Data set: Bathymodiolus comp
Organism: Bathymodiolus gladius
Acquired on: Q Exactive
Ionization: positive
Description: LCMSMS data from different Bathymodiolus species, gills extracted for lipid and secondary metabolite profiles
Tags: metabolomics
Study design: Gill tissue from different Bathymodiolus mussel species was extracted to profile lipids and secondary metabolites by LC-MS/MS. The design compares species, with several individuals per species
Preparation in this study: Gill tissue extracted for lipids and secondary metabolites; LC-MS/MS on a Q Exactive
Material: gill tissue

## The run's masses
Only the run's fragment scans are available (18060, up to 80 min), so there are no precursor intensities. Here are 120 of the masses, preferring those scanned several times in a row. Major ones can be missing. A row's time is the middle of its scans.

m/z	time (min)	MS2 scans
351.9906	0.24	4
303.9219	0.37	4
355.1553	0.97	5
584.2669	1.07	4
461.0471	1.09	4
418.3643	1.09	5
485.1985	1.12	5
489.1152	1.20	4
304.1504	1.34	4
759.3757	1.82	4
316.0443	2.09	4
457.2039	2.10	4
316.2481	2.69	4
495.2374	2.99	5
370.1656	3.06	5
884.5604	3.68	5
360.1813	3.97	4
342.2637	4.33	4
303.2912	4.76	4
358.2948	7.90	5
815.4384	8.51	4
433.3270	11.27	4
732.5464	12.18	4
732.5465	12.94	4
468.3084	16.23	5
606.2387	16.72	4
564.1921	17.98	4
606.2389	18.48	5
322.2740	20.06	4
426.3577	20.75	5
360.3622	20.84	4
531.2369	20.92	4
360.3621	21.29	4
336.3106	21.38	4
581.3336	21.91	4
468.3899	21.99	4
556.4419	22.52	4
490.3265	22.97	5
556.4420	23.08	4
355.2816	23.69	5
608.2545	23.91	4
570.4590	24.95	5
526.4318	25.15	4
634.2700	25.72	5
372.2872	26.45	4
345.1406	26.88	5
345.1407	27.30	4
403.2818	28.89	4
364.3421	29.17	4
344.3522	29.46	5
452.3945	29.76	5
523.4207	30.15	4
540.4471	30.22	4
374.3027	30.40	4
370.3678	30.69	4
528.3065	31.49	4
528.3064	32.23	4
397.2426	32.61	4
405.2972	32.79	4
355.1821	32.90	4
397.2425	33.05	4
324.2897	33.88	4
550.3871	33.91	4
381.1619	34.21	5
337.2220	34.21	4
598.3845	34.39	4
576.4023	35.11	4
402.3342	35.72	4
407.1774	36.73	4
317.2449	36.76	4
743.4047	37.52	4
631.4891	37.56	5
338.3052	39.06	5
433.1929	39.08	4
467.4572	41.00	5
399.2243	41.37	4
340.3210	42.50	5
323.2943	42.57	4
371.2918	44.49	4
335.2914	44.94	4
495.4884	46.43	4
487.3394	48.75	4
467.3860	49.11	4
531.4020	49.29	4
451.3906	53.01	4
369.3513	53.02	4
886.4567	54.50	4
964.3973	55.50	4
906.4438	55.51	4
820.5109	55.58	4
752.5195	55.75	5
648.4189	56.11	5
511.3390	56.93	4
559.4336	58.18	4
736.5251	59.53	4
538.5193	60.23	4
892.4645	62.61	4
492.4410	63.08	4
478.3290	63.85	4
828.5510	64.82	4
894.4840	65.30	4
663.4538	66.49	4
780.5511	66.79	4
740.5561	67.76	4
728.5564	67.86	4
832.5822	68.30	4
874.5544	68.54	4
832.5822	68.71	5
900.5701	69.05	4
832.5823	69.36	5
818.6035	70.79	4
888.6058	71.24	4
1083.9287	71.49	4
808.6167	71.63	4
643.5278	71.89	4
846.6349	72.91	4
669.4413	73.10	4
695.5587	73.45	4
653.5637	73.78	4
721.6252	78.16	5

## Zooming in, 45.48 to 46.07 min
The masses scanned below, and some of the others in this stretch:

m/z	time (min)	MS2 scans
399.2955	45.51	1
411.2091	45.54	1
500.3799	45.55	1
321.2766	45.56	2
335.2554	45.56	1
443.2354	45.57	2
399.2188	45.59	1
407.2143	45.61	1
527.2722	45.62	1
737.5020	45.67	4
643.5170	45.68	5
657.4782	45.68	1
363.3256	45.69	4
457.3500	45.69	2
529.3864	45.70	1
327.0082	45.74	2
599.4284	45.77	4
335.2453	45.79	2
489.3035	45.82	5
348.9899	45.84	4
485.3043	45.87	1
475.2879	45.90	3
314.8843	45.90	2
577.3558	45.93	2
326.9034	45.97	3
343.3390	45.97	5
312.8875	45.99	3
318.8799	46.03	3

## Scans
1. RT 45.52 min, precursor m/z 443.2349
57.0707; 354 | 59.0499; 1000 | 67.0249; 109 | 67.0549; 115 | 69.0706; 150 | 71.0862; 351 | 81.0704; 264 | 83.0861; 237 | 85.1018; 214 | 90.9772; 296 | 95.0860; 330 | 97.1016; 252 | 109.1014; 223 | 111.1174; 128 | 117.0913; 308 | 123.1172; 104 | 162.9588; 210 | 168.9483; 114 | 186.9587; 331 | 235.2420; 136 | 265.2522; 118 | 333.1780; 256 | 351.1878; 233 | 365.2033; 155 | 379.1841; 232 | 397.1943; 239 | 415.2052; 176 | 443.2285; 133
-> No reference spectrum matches. No formula scored well. Losses from the precursor: C2H4 to 415.2052, C2H6O to 397.1943. Low-mass fragments fit 123.1172 C9H15+, 117.0913 C6H13O2+, 111.1174 C8H15+, 109.1014 C8H13+, 97.1016 C7H13+, 95.0860 C7H11+, 85.1018 C6H13+, 83.0861 C6H11+, 81.0704 C6H9+, 71.0862 C5H11+, 67.0549 C5H7+.

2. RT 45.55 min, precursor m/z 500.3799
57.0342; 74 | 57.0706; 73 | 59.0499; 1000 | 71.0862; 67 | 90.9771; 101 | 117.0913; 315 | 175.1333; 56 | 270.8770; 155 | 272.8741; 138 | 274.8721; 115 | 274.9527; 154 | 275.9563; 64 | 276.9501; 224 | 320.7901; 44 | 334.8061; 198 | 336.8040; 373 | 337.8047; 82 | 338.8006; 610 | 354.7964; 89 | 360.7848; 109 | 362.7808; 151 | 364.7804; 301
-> Ion formula C24H54NO9+; adduct and structure open. This ion alone may not settle the call. Much of the strong signal is not assigned to this ion.

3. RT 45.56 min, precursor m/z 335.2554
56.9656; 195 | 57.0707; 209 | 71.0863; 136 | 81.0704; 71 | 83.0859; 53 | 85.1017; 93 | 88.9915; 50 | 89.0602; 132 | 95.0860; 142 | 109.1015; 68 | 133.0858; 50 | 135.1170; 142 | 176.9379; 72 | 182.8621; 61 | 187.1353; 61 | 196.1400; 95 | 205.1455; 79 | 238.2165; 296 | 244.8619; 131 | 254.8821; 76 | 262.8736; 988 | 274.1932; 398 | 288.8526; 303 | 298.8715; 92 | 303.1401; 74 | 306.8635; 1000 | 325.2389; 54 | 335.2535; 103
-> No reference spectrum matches. No formula scored well. Low-mass fragments fit 135.1170 C10H15+, 109.1015 C8H13+, 95.0860 C7H11+, 89.0602 C4H9O2+, 85.1017 C6H13+, 83.0859 C6H11+, 81.0704 C6H9+, 71.0863 C5H11+.

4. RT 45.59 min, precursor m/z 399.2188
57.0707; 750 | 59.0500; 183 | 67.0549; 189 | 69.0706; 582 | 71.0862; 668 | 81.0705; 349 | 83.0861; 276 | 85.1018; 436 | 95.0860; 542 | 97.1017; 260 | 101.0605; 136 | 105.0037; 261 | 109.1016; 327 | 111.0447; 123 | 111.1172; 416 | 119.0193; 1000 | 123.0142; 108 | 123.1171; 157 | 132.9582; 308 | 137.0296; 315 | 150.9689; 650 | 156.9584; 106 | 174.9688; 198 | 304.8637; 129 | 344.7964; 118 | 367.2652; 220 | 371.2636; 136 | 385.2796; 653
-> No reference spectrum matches. No formula scored well. Low-mass fragments fit 123.1171 C9H15+, 111.1172 C8H15+, 111.0447 C6H7O2+, 109.1016 C8H13+, 101.0605 C5H9O2+, 97.1017 C7H13+, 95.0860 C7H11+, 85.1018 C6H13+, 83.0861 C6H11+, 81.0705 C6H9+, 71.0862 C5H11+, 69.0706 C5H9+, 67.0549 C5H7+.

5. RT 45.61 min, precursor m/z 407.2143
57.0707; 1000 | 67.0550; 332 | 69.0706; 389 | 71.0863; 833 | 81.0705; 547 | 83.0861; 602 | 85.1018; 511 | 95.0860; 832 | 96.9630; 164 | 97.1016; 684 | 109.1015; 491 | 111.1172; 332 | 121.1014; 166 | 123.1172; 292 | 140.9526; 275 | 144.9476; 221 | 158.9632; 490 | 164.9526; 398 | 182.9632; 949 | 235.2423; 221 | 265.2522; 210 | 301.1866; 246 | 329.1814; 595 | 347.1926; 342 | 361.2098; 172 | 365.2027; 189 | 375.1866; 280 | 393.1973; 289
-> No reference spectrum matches. No formula scored well. Losses from the precursor: CH2O2 to 361.2098. Low-mass fragments fit 123.1172 C9H15+, 121.1014 C9H13+, 111.1172 C8H15+, 109.1015 C8H13+, 97.1016 C7H13+, 95.0860 C7H11+, 85.1018 C6H13+, 83.0861 C6H11+, 81.0705 C6H9+.

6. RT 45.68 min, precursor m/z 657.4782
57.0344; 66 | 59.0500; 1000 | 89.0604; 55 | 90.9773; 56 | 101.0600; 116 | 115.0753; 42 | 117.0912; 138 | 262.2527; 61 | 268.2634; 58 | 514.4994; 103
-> [M+H]+ of C33H68O12, probably PPG (11), CC(O)COC(C)COC(C)COC(C)COC(C)COC(C)COC(C)COC(C)COC(C)COC(C)COC(C)CO. Confidence 0.85. Class: Organooxygen compounds.
Candidates for C33H68O12 [M+H]+, with the chance of each: PPG (11), CC(O)COC(C)COC(C)COC(C)COC(C)COC(C)COC(C)COC(C)COC(C)COC(C)COC(C)CO (0.85); other (0.15)
Fragment ions: 117.0912 C6H13O2+; 115.0753 C6H11O2+; 101.0600 C5H9O2+; 89.0604 C4H9O2+ (*COC(C)CO); 59.0500 C3H7O+; 57.0344 C3H5O+

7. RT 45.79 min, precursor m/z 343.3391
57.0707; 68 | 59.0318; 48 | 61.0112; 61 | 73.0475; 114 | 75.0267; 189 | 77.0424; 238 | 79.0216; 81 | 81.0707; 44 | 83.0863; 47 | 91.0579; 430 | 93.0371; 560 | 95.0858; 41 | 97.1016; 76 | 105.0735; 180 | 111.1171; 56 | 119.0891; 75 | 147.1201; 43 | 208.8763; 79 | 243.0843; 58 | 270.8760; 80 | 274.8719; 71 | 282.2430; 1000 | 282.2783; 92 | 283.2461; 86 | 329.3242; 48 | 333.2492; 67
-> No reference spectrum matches. No formula scored well. Low-mass fragments fit 111.1171 C8H15+, 97.1016 C7H13+.

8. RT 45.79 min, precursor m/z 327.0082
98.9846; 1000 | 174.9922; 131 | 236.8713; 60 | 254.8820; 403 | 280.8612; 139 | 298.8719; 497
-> Tentative composition C9H19Cl3O4P+.

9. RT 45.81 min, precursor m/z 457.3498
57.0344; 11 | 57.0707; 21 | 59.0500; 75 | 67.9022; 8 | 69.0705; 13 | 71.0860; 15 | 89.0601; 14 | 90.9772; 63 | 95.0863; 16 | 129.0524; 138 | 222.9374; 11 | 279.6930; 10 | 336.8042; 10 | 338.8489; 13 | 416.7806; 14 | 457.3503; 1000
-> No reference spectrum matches. No formula scored well. Low-mass fragments fit 89.0601 C4H9O2+, 71.0860 C5H11+, 69.0705 C5H9+.

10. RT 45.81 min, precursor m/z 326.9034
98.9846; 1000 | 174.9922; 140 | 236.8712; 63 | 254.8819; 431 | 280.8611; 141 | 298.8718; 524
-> Reads as inorganic or metal-containing ion. Confidence 0.80.

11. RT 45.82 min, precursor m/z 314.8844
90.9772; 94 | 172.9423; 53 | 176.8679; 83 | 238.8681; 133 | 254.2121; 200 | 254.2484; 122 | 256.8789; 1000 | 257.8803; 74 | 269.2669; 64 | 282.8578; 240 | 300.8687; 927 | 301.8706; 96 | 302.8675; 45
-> Reads as inorganic or metal-containing ion. Confidence 0.80.

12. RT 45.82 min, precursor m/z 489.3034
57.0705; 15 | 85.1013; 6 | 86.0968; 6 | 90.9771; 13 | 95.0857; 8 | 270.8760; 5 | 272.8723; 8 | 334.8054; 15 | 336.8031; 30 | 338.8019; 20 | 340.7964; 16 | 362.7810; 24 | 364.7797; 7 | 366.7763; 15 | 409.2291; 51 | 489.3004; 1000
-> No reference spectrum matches. No formula scored well. Low-mass fragments fit 95.0857 C7H11+, 86.0968 C5H12N+, 85.1013 C6H13+, 57.0705 C4H9+.

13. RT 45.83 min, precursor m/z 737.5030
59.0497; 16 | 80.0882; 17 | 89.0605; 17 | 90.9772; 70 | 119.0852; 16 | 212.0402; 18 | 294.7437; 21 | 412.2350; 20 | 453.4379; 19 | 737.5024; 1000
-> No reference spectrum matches. No formula scored well. Low-mass fragments fit 89.0605 C4H9O2+, 59.0497 C3H7O+.

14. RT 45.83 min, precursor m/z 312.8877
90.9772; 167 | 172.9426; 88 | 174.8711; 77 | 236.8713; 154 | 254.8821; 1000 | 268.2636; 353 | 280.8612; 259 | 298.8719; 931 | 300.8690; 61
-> Reads as inorganic or metal-containing ion. Confidence 0.80.

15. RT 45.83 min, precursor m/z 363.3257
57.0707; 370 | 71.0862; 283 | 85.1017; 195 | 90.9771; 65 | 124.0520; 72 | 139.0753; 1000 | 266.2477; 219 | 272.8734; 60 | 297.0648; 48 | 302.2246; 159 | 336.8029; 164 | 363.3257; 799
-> [M+H]+ of C24H42O2; a weak lead is 4-hexadecyl-1,2-dimethoxybenzene, CCCCCCCCCCCCCCCCc1ccc(OC)c(OC)c1 or something close to it. Confidence 0.52.
Fragment ions: 363.3257 precursor; 139.0753 C8H11O2+; 85.1017 C6H13+; 71.0862 C5H11+; 57.0707 C4H9+

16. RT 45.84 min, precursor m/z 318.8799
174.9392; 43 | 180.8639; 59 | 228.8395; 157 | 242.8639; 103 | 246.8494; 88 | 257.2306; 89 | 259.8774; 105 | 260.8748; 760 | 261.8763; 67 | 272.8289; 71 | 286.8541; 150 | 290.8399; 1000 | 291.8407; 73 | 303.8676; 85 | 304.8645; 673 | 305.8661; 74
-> Reads as inorganic or metal-containing ion. Confidence 0.80.

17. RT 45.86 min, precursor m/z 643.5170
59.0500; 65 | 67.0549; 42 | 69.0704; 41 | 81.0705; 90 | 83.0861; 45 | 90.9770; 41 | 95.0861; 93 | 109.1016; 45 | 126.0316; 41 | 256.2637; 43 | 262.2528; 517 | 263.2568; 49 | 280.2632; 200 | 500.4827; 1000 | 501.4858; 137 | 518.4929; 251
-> [M+H]+ of C36H71N2O5P; a weak lead is CCCCCCCCCC=CCCC=CC(O)C(COP(=O)(O)CCN)NC(=O)CCCCCCCCCCCCCCC or something close to it. Confidence 0.52.
Candidates for C36H71N2O5P [M+H]+, with the chance of each: CCCCCCCCCC=CCCC=CC(O)C(COP(=O)(O)CCN)NC(=O)CCCCCCCCCCCCCCC (0.38); other (0.62)
Fragment ions: 500.4827 C34H62NO+; 262.2528 C18H32N+; 256.2637 C16H34NO+; 126.0316 C2H9NO3P+; 109.1016 C8H13+; 95.0861 C7H11+; 83.0861 C6H11+; 81.0705 C6H9+; 69.0704 C5H9+; 67.0549 C5H7+; 59.0500 C3H7O+

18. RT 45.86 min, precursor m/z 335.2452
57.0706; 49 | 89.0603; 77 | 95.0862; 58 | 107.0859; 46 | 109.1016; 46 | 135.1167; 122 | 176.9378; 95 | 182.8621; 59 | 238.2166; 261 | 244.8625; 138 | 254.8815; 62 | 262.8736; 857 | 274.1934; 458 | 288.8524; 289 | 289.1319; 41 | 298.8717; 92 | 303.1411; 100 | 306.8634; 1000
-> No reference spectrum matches. No formula scored well. Low-mass fragments fit 95.0862 C7H11+, 89.0603 C4H9O2+.

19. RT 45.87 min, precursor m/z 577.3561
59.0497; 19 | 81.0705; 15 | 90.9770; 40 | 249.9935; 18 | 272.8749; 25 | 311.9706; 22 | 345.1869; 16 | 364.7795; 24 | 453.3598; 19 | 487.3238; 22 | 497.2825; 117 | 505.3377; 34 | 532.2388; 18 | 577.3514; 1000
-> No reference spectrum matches. No formula scored well. Low-mass fragments fit 81.0705 C6H9+, 59.0497 C3H7O+.

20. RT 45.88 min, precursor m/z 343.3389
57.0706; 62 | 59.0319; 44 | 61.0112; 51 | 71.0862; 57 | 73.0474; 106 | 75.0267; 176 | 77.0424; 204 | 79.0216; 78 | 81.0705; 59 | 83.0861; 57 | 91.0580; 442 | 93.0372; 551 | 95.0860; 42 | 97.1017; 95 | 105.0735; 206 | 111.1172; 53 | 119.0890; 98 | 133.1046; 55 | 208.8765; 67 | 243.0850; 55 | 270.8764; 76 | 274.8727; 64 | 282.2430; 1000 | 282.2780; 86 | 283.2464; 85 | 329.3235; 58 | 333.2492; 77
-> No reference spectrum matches. No formula scored well. Low-mass fragments fit 111.1172 C8H15+, 97.1017 C7H13+, 83.0861 C6H11+, 81.0705 C6H9+, 71.0862 C5H11+.

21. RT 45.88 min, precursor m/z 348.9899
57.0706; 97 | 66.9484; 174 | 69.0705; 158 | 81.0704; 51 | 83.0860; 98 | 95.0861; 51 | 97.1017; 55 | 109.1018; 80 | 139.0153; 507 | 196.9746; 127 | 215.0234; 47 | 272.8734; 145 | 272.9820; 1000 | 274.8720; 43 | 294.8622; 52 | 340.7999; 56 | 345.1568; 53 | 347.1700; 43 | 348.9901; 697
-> Likely Tris(1-chloro-2-propyl)phosphate, CC(CCl)OP(=O)(OC(C)CCl)OC(C)CCl or a close isomer (C9H18Cl3O4P, [M+Na]+). Confidence 0.76.
Candidates for C9H18Cl3O4P [M+Na]+, with the chance of each: Tris(1-chloro-2-propyl)phosphate, CC(CCl)OP(=O)(OC(C)CCl)OC(C)CCl (0.29); Tris(3-chloropropyl) phosphate, O=P(OCCCCl)(OCCCCl)OCCCCl (0.05); bis(1-chloropropan-2-yl) 2-chloropropyl phosphate, CC(Cl)COP(=O)(OC(C)CCl)OC(C)CCl (0.04); Tris(2-chloropropyl) phosphate, CC(Cl)COP(=O)(OCC(C)Cl)OCC(C)Cl (0.03); other (0.59)
Fragment ions: 348.9901 precursor; 272.9820 C6H13Cl2NaO4P+ loss of C3H5Cl; 109.1018 C8H13+; 97.1017 C7H13+; 95.0861 C7H11+; 83.0860 C6H11+; 81.0704 C6H9+; 69.0705 C5H9+; 57.0706 C4H9+

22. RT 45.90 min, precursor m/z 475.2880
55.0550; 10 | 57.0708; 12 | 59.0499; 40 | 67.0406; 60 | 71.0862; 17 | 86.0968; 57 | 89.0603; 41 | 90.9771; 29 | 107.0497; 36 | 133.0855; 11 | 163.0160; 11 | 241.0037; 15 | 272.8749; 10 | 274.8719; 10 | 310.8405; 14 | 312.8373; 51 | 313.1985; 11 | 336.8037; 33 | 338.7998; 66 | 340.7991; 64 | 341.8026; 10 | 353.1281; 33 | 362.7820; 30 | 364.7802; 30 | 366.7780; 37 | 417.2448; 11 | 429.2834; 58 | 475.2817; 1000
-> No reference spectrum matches. No formula scored well. Losses from the precursor: CH2O2 to 429.2834. Low-mass fragments fit 107.0497 C7H7O+, 89.0603 C4H9O2+, 86.0968 C5H12N+, 71.0862 C5H11+.

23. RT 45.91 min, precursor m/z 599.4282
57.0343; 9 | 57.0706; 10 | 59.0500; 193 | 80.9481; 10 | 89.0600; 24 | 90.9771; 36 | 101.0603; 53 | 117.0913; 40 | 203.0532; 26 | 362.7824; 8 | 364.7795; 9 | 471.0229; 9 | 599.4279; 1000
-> Likely Daucosterol, CCC(CCC(C)C1CCC2C3CC=C4CC(OC5OC(CO)C(O)C(O)C5O)CCC4(C)C3CCC12C)C(C)C or a close isomer (C35H60O6, [M+Na]+). Confidence 0.71.
Fragment ions: 599.4279 precursor; 203.0532 C6H12NaO6+; 117.0913 C6H13O2+; 101.0603 C5H9O2+; 59.0500 C3H7O+; 57.0706 C4H9+; 57.0343 C3H5O+

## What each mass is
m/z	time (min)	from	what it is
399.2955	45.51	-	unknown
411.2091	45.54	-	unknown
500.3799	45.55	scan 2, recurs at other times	probably C24H54NO9+ (the spectrum may be mixed) (perhaps background, or a peak's tail)
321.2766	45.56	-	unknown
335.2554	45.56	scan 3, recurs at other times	unknown (perhaps background, or a peak's tail)
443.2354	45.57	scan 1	unknown
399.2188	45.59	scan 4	unknown
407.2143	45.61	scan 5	unknown
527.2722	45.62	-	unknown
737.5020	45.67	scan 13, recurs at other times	unknown (perhaps background, or a peak's tail)
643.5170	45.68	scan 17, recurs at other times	tentatively CCCCCCCCCC=CCCC=CC(O)C(COP(=O)(O)CCN)NC(=O)CCCCCCCCCCCCCCC or an isomer, C36H71N2O5P [M+H]+ (perhaps background, or a peak's tail)
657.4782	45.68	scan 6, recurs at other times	likely PPG (11), C33H68O12 [M+H]+, usually a lab contaminant (perhaps background, or a peak's tail)
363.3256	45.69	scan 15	tentatively 4-hexadecyl-1,2-dimethoxybenzene or an isomer, C24H42O2 [M+H]+
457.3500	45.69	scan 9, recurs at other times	unknown (perhaps background, or a peak's tail)
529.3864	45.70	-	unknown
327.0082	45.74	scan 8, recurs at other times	tentatively C9H19Cl3O4P+ (perhaps background, or a peak's tail)
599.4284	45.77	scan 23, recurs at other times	likely Daucosterol or an isomer, C35H60O6 [M+Na]+ (perhaps background, or a peak's tail)
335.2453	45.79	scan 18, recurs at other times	unknown (perhaps background, or a peak's tail)
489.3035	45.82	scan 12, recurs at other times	unknown (perhaps background, or a peak's tail)
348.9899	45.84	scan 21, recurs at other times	likely Tris(1-chloro-2-propyl)phosphate or an isomer, C9H18Cl3O4P [M+Na]+, usually a lab contaminant (perhaps background, or a peak's tail)
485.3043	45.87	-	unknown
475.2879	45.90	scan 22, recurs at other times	unknown (perhaps background, or a peak's tail)
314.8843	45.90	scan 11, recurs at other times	probably an inorganic or metal-containing ion (perhaps background, or a peak's tail)
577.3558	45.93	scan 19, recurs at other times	unknown (perhaps background, or a peak's tail)
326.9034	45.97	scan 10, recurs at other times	probably an inorganic or metal-containing ion (perhaps background, or a peak's tail)
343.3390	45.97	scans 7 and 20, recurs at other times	unknown (perhaps background, or a peak's tail)
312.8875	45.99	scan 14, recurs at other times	probably an inorganic or metal-containing ion (perhaps background, or a peak's tail)
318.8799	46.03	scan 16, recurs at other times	probably an inorganic or metal-containing ion (perhaps background, or a peak's tail)